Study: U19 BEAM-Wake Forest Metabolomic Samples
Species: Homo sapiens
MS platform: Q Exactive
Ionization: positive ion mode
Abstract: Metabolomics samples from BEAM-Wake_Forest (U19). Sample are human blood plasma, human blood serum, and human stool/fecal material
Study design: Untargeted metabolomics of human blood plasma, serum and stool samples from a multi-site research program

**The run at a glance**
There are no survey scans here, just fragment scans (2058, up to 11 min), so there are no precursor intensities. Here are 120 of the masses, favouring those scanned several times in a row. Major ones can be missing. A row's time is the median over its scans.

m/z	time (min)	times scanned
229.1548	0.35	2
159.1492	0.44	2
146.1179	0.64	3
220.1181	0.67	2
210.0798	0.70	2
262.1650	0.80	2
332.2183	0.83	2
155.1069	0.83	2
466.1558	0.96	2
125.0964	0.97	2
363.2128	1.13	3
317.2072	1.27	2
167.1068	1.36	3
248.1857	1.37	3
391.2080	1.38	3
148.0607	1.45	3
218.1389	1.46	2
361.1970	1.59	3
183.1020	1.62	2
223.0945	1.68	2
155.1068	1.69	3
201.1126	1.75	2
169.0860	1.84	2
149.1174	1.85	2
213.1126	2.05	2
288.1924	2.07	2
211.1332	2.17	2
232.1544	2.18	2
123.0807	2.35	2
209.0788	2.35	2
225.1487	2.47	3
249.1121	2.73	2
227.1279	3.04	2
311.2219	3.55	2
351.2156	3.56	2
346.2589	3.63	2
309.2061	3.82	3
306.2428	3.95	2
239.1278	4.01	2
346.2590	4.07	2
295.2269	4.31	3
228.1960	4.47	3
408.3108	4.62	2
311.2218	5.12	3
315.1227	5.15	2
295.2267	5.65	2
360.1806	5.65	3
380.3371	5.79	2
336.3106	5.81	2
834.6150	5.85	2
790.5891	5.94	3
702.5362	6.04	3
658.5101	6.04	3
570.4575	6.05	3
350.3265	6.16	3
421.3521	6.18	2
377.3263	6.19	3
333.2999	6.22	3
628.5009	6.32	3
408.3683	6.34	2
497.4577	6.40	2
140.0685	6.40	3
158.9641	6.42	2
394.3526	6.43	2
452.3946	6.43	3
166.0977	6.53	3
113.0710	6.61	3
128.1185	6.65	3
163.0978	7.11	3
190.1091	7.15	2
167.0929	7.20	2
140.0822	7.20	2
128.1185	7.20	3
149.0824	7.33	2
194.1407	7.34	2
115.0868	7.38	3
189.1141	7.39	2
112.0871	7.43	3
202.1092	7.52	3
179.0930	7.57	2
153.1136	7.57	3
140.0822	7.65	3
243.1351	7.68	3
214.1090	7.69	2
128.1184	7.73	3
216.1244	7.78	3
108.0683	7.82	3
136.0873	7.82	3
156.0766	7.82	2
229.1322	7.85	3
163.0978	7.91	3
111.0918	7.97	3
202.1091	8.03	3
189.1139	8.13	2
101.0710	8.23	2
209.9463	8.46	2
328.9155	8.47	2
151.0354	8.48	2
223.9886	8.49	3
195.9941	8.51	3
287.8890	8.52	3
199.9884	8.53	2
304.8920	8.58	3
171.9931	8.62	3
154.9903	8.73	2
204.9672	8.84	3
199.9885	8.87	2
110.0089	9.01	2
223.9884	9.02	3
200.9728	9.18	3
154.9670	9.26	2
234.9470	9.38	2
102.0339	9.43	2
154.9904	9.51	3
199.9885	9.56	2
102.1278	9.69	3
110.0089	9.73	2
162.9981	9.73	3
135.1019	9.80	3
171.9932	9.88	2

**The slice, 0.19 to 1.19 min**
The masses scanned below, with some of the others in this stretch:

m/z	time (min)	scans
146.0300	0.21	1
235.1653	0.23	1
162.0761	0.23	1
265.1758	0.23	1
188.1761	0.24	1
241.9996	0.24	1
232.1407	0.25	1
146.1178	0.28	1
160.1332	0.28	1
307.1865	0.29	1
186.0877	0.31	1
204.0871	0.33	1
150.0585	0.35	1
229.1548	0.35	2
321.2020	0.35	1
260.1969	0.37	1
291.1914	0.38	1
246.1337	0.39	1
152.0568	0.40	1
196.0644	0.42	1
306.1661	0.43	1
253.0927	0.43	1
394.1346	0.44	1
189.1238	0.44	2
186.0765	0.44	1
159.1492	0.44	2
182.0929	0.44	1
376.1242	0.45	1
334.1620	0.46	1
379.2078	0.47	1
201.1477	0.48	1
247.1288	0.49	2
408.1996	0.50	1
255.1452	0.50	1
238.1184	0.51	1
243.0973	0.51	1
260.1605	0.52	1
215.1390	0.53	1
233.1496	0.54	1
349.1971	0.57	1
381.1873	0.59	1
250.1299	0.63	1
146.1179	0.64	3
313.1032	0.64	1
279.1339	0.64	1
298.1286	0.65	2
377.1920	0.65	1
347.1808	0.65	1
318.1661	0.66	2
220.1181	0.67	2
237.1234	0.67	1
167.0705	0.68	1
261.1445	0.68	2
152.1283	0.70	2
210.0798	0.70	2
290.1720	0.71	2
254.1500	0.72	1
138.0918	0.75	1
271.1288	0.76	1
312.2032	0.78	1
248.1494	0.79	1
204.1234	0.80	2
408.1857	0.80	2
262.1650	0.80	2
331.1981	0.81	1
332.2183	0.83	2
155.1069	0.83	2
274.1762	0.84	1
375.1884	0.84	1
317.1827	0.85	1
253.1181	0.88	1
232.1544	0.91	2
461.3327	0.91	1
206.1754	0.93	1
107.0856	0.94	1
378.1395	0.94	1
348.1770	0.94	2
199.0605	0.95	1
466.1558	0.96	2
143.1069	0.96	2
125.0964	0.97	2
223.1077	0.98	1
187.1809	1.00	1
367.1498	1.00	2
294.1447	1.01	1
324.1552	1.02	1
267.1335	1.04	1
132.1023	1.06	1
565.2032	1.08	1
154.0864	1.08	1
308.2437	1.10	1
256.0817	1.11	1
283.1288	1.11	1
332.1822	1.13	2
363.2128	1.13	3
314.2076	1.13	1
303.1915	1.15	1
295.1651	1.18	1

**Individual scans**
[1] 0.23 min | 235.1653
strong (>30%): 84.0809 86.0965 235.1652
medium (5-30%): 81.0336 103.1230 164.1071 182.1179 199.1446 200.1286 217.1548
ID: Ion C10H23N2O4+, likely [M+H]+ of C10H22N2O4; structure open. Confidence 0.97.
Fragment ions: 235.1652 C10H23N2O4+ precursor | 217.1548 C10H21N2O3+ (loss of H2O) | 200.1286 C10H18NO3+ (loss of H2O + NH3) | 199.1446 C10H19N2O2+ (loss of 2 H2O) | 182.1179 C10H16NO2+ (loss of 2 H2O + NH3) | 164.1071 C10H14NO+ | 103.1230 C5H15N2+ | 86.0965 C5H12N+ | 84.0809 C5H10N+ | 81.0336 C5H5O+
Chance of each structure for C10H22N2O4 [M+H]+: 1-(5-aminopentylamino)-3,4,5-trihydroxypentan-2-one, NCCCCCNCC(=O)C(O)C(O)CO: 39% | NCCCCCNCC1OC(O)C(O)C1O (in silico): 3% | other: 58%

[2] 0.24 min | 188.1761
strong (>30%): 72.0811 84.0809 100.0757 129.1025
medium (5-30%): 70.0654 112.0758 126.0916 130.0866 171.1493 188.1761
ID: [M+H]+ of C9H21N3O; best candidate, uncertain: N1-Acetylspermidine, CC(=O)NCCCNCCCCN. Confidence 0.64.
Fragment ions: 188.1761 C9H22N3O+ precursor | 171.1493 C9H19N2O+ (loss of NH3) | 129.1025 C6H13N2O+ (loss of C3H9N) | 100.0757 C5H10NO+ (loss of C4H12N2) | 84.0809 C5H10N+ | 72.0811 C4H10N+ | 70.0654 C4H8N+
Chance of each structure for C9H21N3O [M+H]+: N1-Acetylspermidine, CC(=O)NCCCNCCCCN: 64% | N8-Acetylspermidine, CC(=O)NCCCCNCCCN: 3% | other: 33%

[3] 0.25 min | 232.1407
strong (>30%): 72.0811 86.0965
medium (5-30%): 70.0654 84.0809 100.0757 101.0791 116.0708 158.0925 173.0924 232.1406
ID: Comes out with scan 2, and the two masses fit one molecule, C9H21N3O, as [M+H]+ there and [M+2Na-H]+ here. Without that clue: Tentative composition C8H18N5O3+. Confidence 0.68.
Fragment ions: 232.1406 C8H18N5O3+ precursor | 173.0924 C7H13N2O3+ (loss of CH5N3) | 158.0925 C6H12N3O2+ (loss of C2H6N2O) | 116.0708 C5H10NO2+ | 100.0757 C5H10NO+ | 86.0965 C5H12N+ | 84.0809 C5H10N+ | 72.0811 C4H10N+ | 70.0654 C4H8N+

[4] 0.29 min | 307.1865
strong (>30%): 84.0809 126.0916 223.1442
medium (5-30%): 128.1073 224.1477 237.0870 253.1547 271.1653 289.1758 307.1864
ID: Ion C13H27N2O6+, likely [M+H]+ of C13H26N2O6; structure open. Confidence 0.97.
Fragment ions: 307.1864 C13H27N2O6+ precursor | 289.1758 C13H25N2O5+ (loss of H2O) | 271.1653 C13H23N2O4+ (loss of 2 H2O) | 253.1547 C13H21N2O3+ (loss of 3 H2O) | 223.1442 C12H19N2O2+ | 128.1073 C7H14NO+ | 126.0916 C7H12NO+ | 84.0809 C5H10N+
Chance of each structure for C13H26N2O6 [M+H]+: CC(=O)NCCCCCNCC(=O)C(O)C(O)C(O)CO (in silico): 18% | CC(=O)NCCCCCNCC1(O)OC(CO)C(O)C1O (in silico): 3% | other: 79%

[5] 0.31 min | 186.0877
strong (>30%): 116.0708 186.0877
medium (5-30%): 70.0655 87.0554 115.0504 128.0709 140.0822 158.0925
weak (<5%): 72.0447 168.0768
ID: Tentative composition C7H12N3O3+. Confidence 0.81.
Fragment ions: 186.0877 C7H12N3O3+ precursor | 168.0768 C7H10N3O2+ (loss of H2O) | 158.0925 C6H12N3O2+ (loss of CO) | 140.0822 C6H10N3O+ (loss of CH2O2) | 128.0709 C6H10NO2+ (loss of CH2N2O) | 116.0708 C5H10NO2+ (loss of C2H2N2O) | 115.0504 C4H7N2O2+ (loss of C3H5NO) | 87.0554 C3H7N2O+ (loss of C4H5NO2) | 72.0447 C3H6NO+ | 70.0655 C4H8N+

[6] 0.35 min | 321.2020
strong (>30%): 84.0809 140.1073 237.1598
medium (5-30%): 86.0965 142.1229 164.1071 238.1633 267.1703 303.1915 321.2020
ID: Ion C14H29N2O6+, likely [M+H]+ of C14H28N2O6; structure open. Confidence 0.97.
Fragment ions: 321.2020 C14H29N2O6+ precursor | 303.1915 C14H27N2O5+ (loss of H2O) | 267.1703 C14H23N2O3+ (loss of 3 H2O) | 237.1598 C13H21N2O2+ | 164.1071 C10H14NO+ | 142.1229 C8H16NO+ | 140.1073 C8H14NO+ | 86.0965 C5H12N+ | 84.0809 C5H10N+
Chance of each structure for C14H28N2O6 [M+H]+: CCC(=O)NCCCCCNCC(=O)C(O)C(O)C(O)CO (in silico): 20% | other: 80%

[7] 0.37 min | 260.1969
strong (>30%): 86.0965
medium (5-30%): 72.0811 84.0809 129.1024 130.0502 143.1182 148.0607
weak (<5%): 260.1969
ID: Ion C12H26N3O3+, likely [M+H]+ of C12H25N3O3; structure open. Confidence 0.99.
Fragment ions: 260.1969 C12H26N3O3+ precursor | 143.1182 C7H15N2O+ | 130.0502 C5H8NO3+ | 129.1024 C6H13N2O+ | 86.0965 C5H12N+ | 84.0809 C5H10N+ | 72.0811 C4H10N+
Chance of each structure for C12H25N3O3 [M+H]+: isoleucyl-lysine, CCC(C)C(N)C(=O)NC(CCCCN)C(=O)O: 17% | leucyllysine, CC(C)CC(N)C(=O)NC(CCCCN)C(=O)O: 10% | H-Lys-Leu-OH, CC(C)CC(NC(=O)C(N)CCCCN)C(=O)O: 4% | Lysyl-Isoleucine, CCC(C)C(NC(=O)C(N)CCCCN)C(=O)O: 4% | other: 65%

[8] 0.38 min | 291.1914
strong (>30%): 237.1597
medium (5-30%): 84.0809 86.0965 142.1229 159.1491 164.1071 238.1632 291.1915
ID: Tentative composition C13H27N2O5+. Confidence 0.51.
Fragment ions: 291.1915 C13H27N2O5+ precursor | 237.1597 C13H21N2O2+ (loss of 3 H2O) | 164.1071 C10H14NO+ | 159.1491 C8H19N2O+ | 142.1229 C8H16NO+ | 86.0965 C5H12N+ | 84.0809 C5H10N+
Chance of each structure for C13H26N2O5 [M+H]+: CCC(=O)NCCCCCNCC(=O)C(O)C(O)CO (in silico): 13% | other: 87%

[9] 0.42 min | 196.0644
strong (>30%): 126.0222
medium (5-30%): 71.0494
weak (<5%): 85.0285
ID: Ion C6H14NO4S+, likely [M+H]+ of C6H13NO4S; structure open. Confidence 0.97.
Fragment ions: 126.0222 C2H8NO3S+ (loss of C4H6O) | 85.0285 C4H5O2+ | 71.0494 C4H7O+
Chance of each structure for C6H13NO4S [M+H]+: 2-(butanoylamino)ethanesulfonic acid, CCCC(=O)NCCS(=O)(=O)O (in silico): 14% | other: 86%

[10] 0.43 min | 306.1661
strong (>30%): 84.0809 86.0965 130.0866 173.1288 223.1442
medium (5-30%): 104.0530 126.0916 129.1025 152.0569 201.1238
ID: Ion C12H24N3O6+, likely [M+H]+ of C12H23N3O6; structure open. Confidence 0.96.
Fragment ions: 201.1238 C9H17N2O3+ | 173.1288 C8H17N2O2+ | 130.0866 C6H12NO2+ | 129.1025 C6H13N2O+ | 126.0916 C7H12NO+ | 86.0965 C5H12N+ | 84.0809 C5H10N+

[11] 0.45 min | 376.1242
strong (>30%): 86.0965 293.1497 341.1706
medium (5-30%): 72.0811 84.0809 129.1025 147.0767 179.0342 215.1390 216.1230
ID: Tentative composition C15H22NO10+. Confidence 0.70.
Fragment ions: 216.1230 C10H18NO4+ | 179.0342 C9H7O4+ | 86.0965 C5H12N+ | 84.0809 C5H10N+ | 72.0811 C4H10N+

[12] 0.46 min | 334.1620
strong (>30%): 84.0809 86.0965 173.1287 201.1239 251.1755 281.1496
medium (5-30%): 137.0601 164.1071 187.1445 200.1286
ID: Ion C13H24N3O7+, likely [M+H]+ of C13H23N3O7; structure open. Confidence 0.94.
Fragment ions: 201.1239 C9H17N2O3+ | 200.1286 C10H18NO3+ | 187.1445 C9H19N2O2+ | 173.1287 C8H17N2O2+ | 164.1071 C10H14NO+ | 137.0601 C8H9O2+ | 86.0965 C5H12N+ | 84.0809 C5H10N+

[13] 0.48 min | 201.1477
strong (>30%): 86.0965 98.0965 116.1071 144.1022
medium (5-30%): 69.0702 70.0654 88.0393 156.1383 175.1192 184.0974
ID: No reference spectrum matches. Formula: undetermined. Small ions: 156.1383 C9H18NO+, 144.1022 C7H14NO2+, 69.0702 C5H9+.

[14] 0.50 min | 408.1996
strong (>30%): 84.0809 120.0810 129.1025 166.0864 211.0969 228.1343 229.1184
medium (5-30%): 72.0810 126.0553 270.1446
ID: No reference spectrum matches. Candidate ion formulas, none certain: C17H26N7O5+, score 0.24. Small ions: 129.1025 C6H13N2O+, 126.0553 C6H8NO2+, 120.0810 C8H10N+, 84.0809 C5H10N+, 72.0810 C4H10N+. Possible markers: 120.0810 (phenylalanine immonium), 84.0809 (lysine or pipecolate immonium).

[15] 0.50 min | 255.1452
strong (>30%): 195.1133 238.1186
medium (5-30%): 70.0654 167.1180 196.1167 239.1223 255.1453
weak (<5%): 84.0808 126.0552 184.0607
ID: The ion is C11H19N4O3+. Confidence 0.96.
Fragment ions: 255.1453 C11H19N4O3+ precursor | 238.1186 C11H16N3O3+ (loss of NH3) | 195.1133 C10H15N2O2+ (loss of CH4N2O) | 167.1180 C9H15N2O+ (loss of C2H4N2O2) | 126.0552 C6H8NO2+ | 84.0808 C5H10N+ | 70.0654 C4H8N+

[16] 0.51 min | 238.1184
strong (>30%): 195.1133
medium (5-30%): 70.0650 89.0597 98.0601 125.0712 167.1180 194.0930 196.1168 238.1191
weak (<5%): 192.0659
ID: The ion is C11H16N3O3+. Confidence 0.91.
Fragment ions: 238.1191 C11H16N3O3+ precursor | 195.1133 C10H15N2O2+ (loss of HNCO) | 194.0930 C9H12N3O2+ (loss of C2H4O) | 192.0659 C10H10NO3+ (loss of CH6N2) | 167.1180 C9H15N2O+ (loss of C2HNO2) | 125.0712 C6H9N2O+ | 98.0601 C5H8NO+ | 70.0650 C4H8N+

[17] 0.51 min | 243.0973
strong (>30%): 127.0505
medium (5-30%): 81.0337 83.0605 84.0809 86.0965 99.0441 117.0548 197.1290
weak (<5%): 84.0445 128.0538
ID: C10H14N2O5, [M+H]+: Thymidine or an isomer (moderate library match). Cc1cn(C2CC(O)C(CO)O2)c(=O)[nH]c1=O.
Fragment ions: 127.0505 C5H7N2O2+ | 117.0548 C5H9O3+ | 99.0441 C5H7O2+ | 84.0445 C4H6NO+ | 81.0337 C5H5O+

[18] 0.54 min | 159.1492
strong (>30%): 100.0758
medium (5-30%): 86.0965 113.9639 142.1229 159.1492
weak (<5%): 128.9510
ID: Ion C8H19N2O+, likely [M+H]+ of C8H18N2O; structure open. Confidence 0.91.
Fragment ions: 159.1492 C8H19N2O+ precursor | 142.1229 C8H16NO+ (loss of NH3) | 100.0758 C5H10NO+ (loss of C3H9N) | 86.0965 C5H12N+ (loss of C3H7NO)

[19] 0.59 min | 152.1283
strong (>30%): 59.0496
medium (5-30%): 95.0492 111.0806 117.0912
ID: Ion C6H18NO3+, likely [M+NH4]+ of C6H14O3; structure open. Confidence 0.95.
Fragment ions: 117.0912 C6H13O2+ (loss of H2O + NH3) | 59.0496 C3H7O+
Chance of each structure for C6H14O3 [M+NH4]+: poly(propylene glycol) macromolecule, CC(O)COC(C)CO: 11% | 1,1'-oxydi-2-propanol, CC(O)COCC(C)O: 7% | other: 82%

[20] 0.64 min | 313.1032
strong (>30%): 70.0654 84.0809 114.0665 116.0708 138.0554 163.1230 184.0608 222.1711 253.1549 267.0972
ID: Tentative composition C13H17N2O7+. Confidence 0.83.
Fragment ions: 267.0972 C12H15N2O5+ (loss of CH2O2) | 184.0608 C8H10NO4+ | 163.1230 C10H15N2+ | 138.0554 C7H8NO2+ | 116.0708 C5H10NO2+ | 84.0809 C5H10N+ | 70.0654 C4H8N+

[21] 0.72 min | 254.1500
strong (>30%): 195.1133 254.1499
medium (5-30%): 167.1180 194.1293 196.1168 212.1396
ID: The ion is C12H20N3O3+. Confidence 0.99.
Fragment ions: 254.1499 C12H20N3O3+ precursor | 212.1396 C10H18N3O2+ (loss of C2H2O) | 195.1133 C10H15N2O2+ (loss of C2H5NO) | 194.1293 C10H16N3O+ (loss of C2H4O2) | 167.1180 C9H15N2O+ (loss of C3H5NO2)

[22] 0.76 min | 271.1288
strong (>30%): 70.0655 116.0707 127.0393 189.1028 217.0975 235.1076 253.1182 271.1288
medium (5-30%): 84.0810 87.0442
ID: Ion C12H19N2O5+, likely [M+H]+ of C12H18N2O5; structure open. Confidence 0.94.
Fragment ions: 271.1288 C12H19N2O5+ precursor | 253.1182 C12H17N2O4+ (loss of H2O) | 235.1076 C12H15N2O3+ (loss of 2 H2O) | 217.0975 C12H13N2O2+ (loss of 3 H2O) | 189.1028 C11H13N2O+ | 127.0393 C6H7O3+ | 116.0707 C5H10NO2+ | 87.0442 C4H7O2+ | 84.0810 C5H10N+ | 70.0655 C4H8N+
Chance of each structure for C12H18N2O5 [M+H]+: OCC(O)C=Cc1cnc(CC(O)C(O)CO)cn1: 21% | other: 79%

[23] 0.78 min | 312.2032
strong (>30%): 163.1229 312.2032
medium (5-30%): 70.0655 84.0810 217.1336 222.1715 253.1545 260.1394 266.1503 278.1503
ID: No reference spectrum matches. Candidate ion formulas, none certain: C14H26N5O3+, score 0.88. Top candidate: [M+H]+ of C14H25N5O3. Under C14H26N5O3+: assigned product ions: 266.1503 C13H20N3O3+, 253.1545 C13H21N2O3+, 222.1715 C11H20N5+, 217.1336 C13H17N2O+, 163.1229 C10H15N2+, 84.0810 C5H10N+, 70.0655 C4H8N+.

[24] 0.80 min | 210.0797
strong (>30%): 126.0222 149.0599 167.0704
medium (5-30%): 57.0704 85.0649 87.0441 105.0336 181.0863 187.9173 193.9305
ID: Ion C7H16NO4S+, likely [M+H]+ of C7H15NO4S; structure open. Confidence 0.92.
Fragment ions: 126.0222 C2H8NO3S+ (loss of C5H8O) | 105.0336 C7H5O+ | 87.0441 C4H7O2+ | 85.0649 C5H9O+ | 57.0704 C4H9+
Chance of each structure for C7H15NO4S [M+H]+: Tau-C5:0, CCCCC(=O)NCCS(=O)(=O)O (in silico): 6% | CC(C)CC(=O)NCCS(=O)(=O)O (in silico): 5% | other: 89%

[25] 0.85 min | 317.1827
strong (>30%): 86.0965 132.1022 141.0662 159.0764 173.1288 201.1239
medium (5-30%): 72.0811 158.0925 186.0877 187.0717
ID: Ion C13H25N4O5+, likely [M+H]+ of C13H24N4O5; structure open. Confidence 0.97.
Fragment ions: 201.1239 C9H17N2O3+ | 187.0717 C7H11N2O4+ | 186.0877 C7H12N3O3+ | 173.1288 C8H17N2O2+ | 159.0764 C6H11N2O3+ | 158.0925 C6H12N3O2+ | 141.0662 C6H9N2O2+ | 132.1022 C6H14NO2+ | 86.0965 C5H12N+ | 72.0811 C4H10N+
Chance of each structure for C13H24N4O5 [M+H]+: Gln-Gly-Leu, CC(C)CC(NC(=O)CNC(=O)C(N)CCC(N)=O)C(=O)O: 5% | Gln-Gly-Ile, CCC(C)C(NC(=O)CNC(=O)C(N)CCC(N)=O)C(=O)O: 5% | other: 90%

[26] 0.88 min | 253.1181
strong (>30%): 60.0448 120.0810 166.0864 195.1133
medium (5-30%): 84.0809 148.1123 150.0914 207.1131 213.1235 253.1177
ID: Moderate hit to Ser-phe, O=C(O)C(Cc1ccccc1)NC(=O)C(N)CO; C12H16N2O4 as [M+H]+. The formula is firmer than the structure.
Fragment ions: 253.1177 C12H17N2O4+ precursor | 207.1131 C11H15N2O2+ (loss of CH2O2) | 195.1133 C10H15N2O2+ (loss of C2H2O2) | 166.0864 C9H12NO2+ (loss of C3H5NO2) | 150.0914 C9H12NO+ | 120.0810 C8H10N+ | 84.0809 C5H10N+ | 60.0448 C2H6NO+

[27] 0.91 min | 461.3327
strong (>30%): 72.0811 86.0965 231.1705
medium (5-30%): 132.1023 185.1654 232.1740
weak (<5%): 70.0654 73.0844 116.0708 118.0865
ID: The ion is C22H45N4O6+. Confidence 0.98. Class: Carboxylic acids and derivatives.
Fragment ions: 231.1705 C11H23N2O3+ | 185.1654 C10H21N2O+ | 132.1023 C6H14NO2+ | 118.0865 C5H12NO2+ | 116.0708 C5H10NO2+ | 86.0965 C5H12N+ | 72.0811 C4H10N+ | 70.0654 C4H8N+

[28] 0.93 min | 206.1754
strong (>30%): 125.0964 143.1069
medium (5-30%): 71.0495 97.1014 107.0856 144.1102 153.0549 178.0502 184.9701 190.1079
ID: Ion C10H24NO3+, likely [M+NH4]+ of C10H20O3; structure open. Confidence 0.94.
Fragment ions: 143.1069 C8H15O2+ | 125.0964 C8H13O+ | 107.0856 C8H11+ | 97.1014 C7H13+ | 71.0495 C4H7O+

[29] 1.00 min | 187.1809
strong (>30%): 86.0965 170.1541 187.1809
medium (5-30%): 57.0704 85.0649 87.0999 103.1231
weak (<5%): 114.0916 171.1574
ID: Ion C10H23N2O+, likely [M+H]+ of C10H22N2O; structure open. Confidence 0.98.
Fragment ions: 187.1809 C10H23N2O+ precursor | 170.1541 C10H20NO+ (loss of NH3) | 114.0916 C6H12NO+ (loss of C4H11N) | 103.1231 C5H15N2+ (loss of C5H8O) | 86.0965 C5H12N+ | 85.0649 C5H9O+ | 57.0704 C4H9+
Chance of each structure for C10H22N2O [M+H]+: C5:0 Cadaverine, CCCCC(=O)NCCCCCN (in silico): 6% | N-(5-aminopentyl)-3-methylbutanamide, CC(C)CC(=O)NCCCCCN (in silico): 5% | other: 89%

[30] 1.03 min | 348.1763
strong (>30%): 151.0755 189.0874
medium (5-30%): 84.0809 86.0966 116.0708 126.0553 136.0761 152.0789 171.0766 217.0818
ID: Tentative composition C14H26N3O7+. Confidence 0.63.
Fragment ions: 217.0818 C8H13N2O5+ | 189.0874 C7H13N2O4+ | 171.0766 C7H11N2O3+ | 151.0755 C9H11O2+ | 136.0761 C8H10NO+ | 126.0553 C6H8NO2+ | 116.0708 C5H10NO2+ | 86.0966 C5H12N+ | 84.0809 C5H10N+

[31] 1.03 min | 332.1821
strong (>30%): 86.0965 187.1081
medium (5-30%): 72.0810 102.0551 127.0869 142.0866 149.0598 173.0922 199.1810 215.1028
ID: Ion C14H26N3O6+, likely [M+H]+ of C14H25N3O6; structure open. Confidence 0.98.
Fragment ions: 215.1028 C9H15N2O4+ | 199.1810 C11H23N2O+ | 187.1081 C8H15N2O3+ | 173.0922 C7H13N2O3+ | 149.0598 C9H9O2+ | 142.0866 C7H12NO2+ | 127.0869 C6H11N2O+ | 102.0551 C4H8NO2+ | 86.0965 C5H12N+ | 72.0810 C4H10N+
Chance of each structure for C14H25N3O6 [M+H]+: Asp-Val-Val, CC(C)C(NC(=O)C(NC(=O)C(N)CC(=O)O)C(C)C)C(=O)O: 14% | other: 86%

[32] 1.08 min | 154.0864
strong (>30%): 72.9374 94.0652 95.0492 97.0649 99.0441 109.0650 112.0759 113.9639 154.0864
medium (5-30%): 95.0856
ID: The ion is C8H12NO2+. Confidence 0.98.
Fragment ions: 154.0864 C8H12NO2+ precursor | 112.0759 C6H10NO+ (loss of C2H2O) | 109.0650 C7H9O+ (loss of CH3NO) | 99.0441 C5H7O2+ (loss of C3H5N) | 97.0649 C6H9O+ (loss of C2H3NO) | 95.0856 C7H11+ (loss of CHNO2) | 95.0492 C6H7O+ (loss of C2H5NO) | 94.0652 C6H8N+ (loss of C2H4O2)

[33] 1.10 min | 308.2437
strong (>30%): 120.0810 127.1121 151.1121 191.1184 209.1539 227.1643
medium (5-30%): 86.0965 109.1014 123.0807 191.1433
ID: The ion is C15H34NO5+. Confidence 0.93.
Fragment ions: 227.1643 C13H23O3+ | 209.1539 C13H21O2+ | 191.1433 C13H19O+ | 151.1121 C10H15O+ | 127.1121 C8H15O+ | 123.0807 C8H11O+ | 109.1014 C8H13+

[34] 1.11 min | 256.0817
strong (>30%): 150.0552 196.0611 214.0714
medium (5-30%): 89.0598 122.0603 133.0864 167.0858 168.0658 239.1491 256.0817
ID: Ion C11H14NO6+, likely [M+H]+ of C11H13NO6; structure open. Confidence 0.89.
Fragment ions: 256.0817 C11H14NO6+ precursor | 214.0714 C9H12NO5+ (loss of C2H2O) | 196.0611 C9H10NO4+ (loss of C2H4O2) | 168.0658 C8H10NO3+ (loss of C3H4O3) | 150.0552 C8H8NO2+ | 122.0603 C7H8NO+ | 89.0598 C4H9O2+

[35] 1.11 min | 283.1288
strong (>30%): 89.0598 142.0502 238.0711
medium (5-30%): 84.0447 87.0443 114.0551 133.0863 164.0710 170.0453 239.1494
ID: Ion C13H19N2O5+, likely [M+NH4]+ of C13H15NO5; structure open. Confidence 0.84.
Fragment ions: 238.0711 C11H12NO5+ (loss of C2H7N) | 170.0453 C7H8NO4+ | 164.0710 C9H10NO2+ | 142.0502 C6H8NO3+ | 133.0863 C6H13O3+ | 114.0551 C5H8NO2+ | 89.0598 C4H9O2+ | 87.0443 C4H7O2+ | 84.0447 C4H6NO+

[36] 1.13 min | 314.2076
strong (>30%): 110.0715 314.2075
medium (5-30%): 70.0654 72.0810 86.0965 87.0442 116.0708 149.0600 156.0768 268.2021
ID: Ion C15H28N3O4+, likely [M+H]+ of C15H27N3O4; structure open. Confidence 0.95.
Fragment ions: 314.2075 C15H28N3O4+ precursor | 268.2021 C14H26N3O2+ (loss of CH2O2) | 156.0768 C6H10N3O2+ | 149.0600 C9H9O2+ | 116.0708 C5H10NO2+ | 110.0715 C5H8N3+ | 87.0442 C4H7O2+ | 86.0965 C5H12N+ | 72.0810 C4H10N+ | 70.0654 C4H8N+
Chance of each structure for C15H27N3O4 [M+H]+: Val-Val-Pro, CC(C)C(N)C(=O)NC(C(=O)N1CCCC1C(=O)O)C(C)C: 16% | other: 84%

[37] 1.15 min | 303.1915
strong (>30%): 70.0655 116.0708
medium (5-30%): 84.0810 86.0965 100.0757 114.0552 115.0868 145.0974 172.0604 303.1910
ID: Tentative composition C14H27N2O5+. Confidence 0.81.
Fragment ions: 303.1910 C14H27N2O5+ precursor | 172.0604 C7H10NO4+ | 145.0974 C6H13N2O2+ | 116.0708 C5H10NO2+ | 115.0868 C5H11N2O+ | 114.0552 C5H8NO2+ | 100.0757 C5H10NO+ | 86.0965 C5H12N+ | 84.0810 C5H10N+ | 70.0655 C4H8N+
Chance of each structure for C14H26N2O5 [M+H]+: 9-[[(1S)-4-amino-1-carboxybutyl]amino]-9-oxononanoic acid, NCCCC(NC(=O)CCCCCCCC(=O)O)C(=O)O: 20% | other: 80%

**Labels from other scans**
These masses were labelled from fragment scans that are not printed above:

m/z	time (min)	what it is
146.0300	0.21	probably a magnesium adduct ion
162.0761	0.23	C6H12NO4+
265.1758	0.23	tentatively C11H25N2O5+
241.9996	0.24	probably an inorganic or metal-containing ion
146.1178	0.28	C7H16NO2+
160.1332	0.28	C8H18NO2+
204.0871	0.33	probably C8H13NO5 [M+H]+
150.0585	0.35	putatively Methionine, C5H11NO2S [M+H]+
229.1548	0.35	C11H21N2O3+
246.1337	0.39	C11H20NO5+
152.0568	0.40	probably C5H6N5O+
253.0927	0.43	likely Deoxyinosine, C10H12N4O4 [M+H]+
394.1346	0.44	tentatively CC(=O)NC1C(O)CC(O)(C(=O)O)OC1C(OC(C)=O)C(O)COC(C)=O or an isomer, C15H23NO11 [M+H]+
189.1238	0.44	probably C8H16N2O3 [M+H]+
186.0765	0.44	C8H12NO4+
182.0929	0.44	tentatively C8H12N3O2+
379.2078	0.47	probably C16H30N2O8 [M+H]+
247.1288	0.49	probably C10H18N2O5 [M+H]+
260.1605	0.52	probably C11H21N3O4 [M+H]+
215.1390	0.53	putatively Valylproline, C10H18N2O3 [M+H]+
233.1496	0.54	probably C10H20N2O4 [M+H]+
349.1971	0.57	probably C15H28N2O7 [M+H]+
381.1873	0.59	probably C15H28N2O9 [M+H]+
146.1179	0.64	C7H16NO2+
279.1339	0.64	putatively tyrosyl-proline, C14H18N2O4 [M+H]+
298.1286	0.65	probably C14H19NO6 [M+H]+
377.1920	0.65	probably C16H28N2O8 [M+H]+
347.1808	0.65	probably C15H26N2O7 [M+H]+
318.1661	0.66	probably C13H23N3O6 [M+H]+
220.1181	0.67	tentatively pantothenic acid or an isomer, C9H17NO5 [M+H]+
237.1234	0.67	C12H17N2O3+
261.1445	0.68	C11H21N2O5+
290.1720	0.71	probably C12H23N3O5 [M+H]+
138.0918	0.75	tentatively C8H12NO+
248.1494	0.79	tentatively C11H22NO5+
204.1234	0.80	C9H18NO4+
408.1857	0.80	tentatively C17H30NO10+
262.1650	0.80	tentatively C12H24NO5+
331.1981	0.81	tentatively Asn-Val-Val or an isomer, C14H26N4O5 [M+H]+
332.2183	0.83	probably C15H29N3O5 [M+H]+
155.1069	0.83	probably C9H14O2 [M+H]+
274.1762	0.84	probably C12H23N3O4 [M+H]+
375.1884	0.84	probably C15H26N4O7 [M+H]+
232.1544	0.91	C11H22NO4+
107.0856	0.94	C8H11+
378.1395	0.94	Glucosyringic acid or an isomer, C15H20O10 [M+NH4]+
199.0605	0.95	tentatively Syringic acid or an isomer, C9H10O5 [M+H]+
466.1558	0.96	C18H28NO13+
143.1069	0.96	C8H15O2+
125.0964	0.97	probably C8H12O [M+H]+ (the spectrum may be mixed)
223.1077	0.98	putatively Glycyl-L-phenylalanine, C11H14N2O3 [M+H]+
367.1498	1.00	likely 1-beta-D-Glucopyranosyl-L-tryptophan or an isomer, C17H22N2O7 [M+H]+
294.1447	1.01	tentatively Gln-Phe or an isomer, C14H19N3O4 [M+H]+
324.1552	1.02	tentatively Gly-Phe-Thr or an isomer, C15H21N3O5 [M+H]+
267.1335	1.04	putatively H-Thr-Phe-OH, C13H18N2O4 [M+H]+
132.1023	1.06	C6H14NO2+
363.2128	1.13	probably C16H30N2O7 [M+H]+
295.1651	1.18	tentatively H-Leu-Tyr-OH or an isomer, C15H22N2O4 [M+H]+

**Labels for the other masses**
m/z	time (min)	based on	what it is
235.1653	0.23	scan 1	probably C10H22N2O4 [M+H]+
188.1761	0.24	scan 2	tentatively N1-Acetylspermidine, C9H21N3O [M+H]+
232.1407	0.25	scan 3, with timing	tentatively C8H18N5O3+, though it may just be [M+2Na-H]+ of the molecule that gives 188.1761 (tentatively N1-Acetylspermidine)
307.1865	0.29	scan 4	probably C13H26N2O6 [M+H]+
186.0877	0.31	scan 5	tentatively C7H12N3O3+
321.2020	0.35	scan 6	probably C14H28N2O6 [M+H]+
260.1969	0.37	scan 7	probably C12H25N3O3 [M+H]+
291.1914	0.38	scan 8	tentatively C13H27N2O5+
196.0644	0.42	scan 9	probably C6H13NO4S [M+H]+
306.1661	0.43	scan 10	probably C12H23N3O6 [M+H]+
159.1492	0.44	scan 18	probably C8H18N2O [M+H]+
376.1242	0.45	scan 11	tentatively C15H22NO10+
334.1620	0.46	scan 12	probably C13H23N3O7 [M+H]+
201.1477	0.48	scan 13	not assigned
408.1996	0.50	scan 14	not assigned
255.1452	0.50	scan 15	C11H19N4O3+
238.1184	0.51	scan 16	C11H16N3O3+
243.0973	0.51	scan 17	tentatively Thymidine or an isomer, C10H14N2O5 [M+H]+
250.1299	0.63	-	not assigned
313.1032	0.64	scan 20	tentatively C13H17N2O7+
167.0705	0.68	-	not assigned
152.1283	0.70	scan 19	probably C6H14O3 [M+NH4]+
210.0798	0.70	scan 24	probably C7H15NO4S [M+H]+
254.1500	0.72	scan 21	C12H20N3O3+
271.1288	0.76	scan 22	probably C12H18N2O5 [M+H]+
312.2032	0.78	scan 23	not assigned
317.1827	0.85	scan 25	probably C13H24N4O5 [M+H]+
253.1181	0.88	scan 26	tentatively Ser-phe or an isomer, C12H16N2O4 [M+H]+
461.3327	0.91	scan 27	C22H45N4O6+
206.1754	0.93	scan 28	probably C10H20O3 [M+NH4]+
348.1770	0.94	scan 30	tentatively C14H26N3O7+
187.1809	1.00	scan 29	probably C10H22N2O [M+H]+
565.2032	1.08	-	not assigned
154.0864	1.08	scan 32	C8H12NO2+
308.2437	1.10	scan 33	C15H34NO5+
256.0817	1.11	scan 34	probably C11H13NO6 [M+H]+
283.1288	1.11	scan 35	probably C13H15NO5 [M+NH4]+
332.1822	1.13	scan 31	probably C14H25N3O6 [M+H]+
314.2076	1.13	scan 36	probably C15H27N3O4 [M+H]+
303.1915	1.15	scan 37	tentatively C14H27N2O5+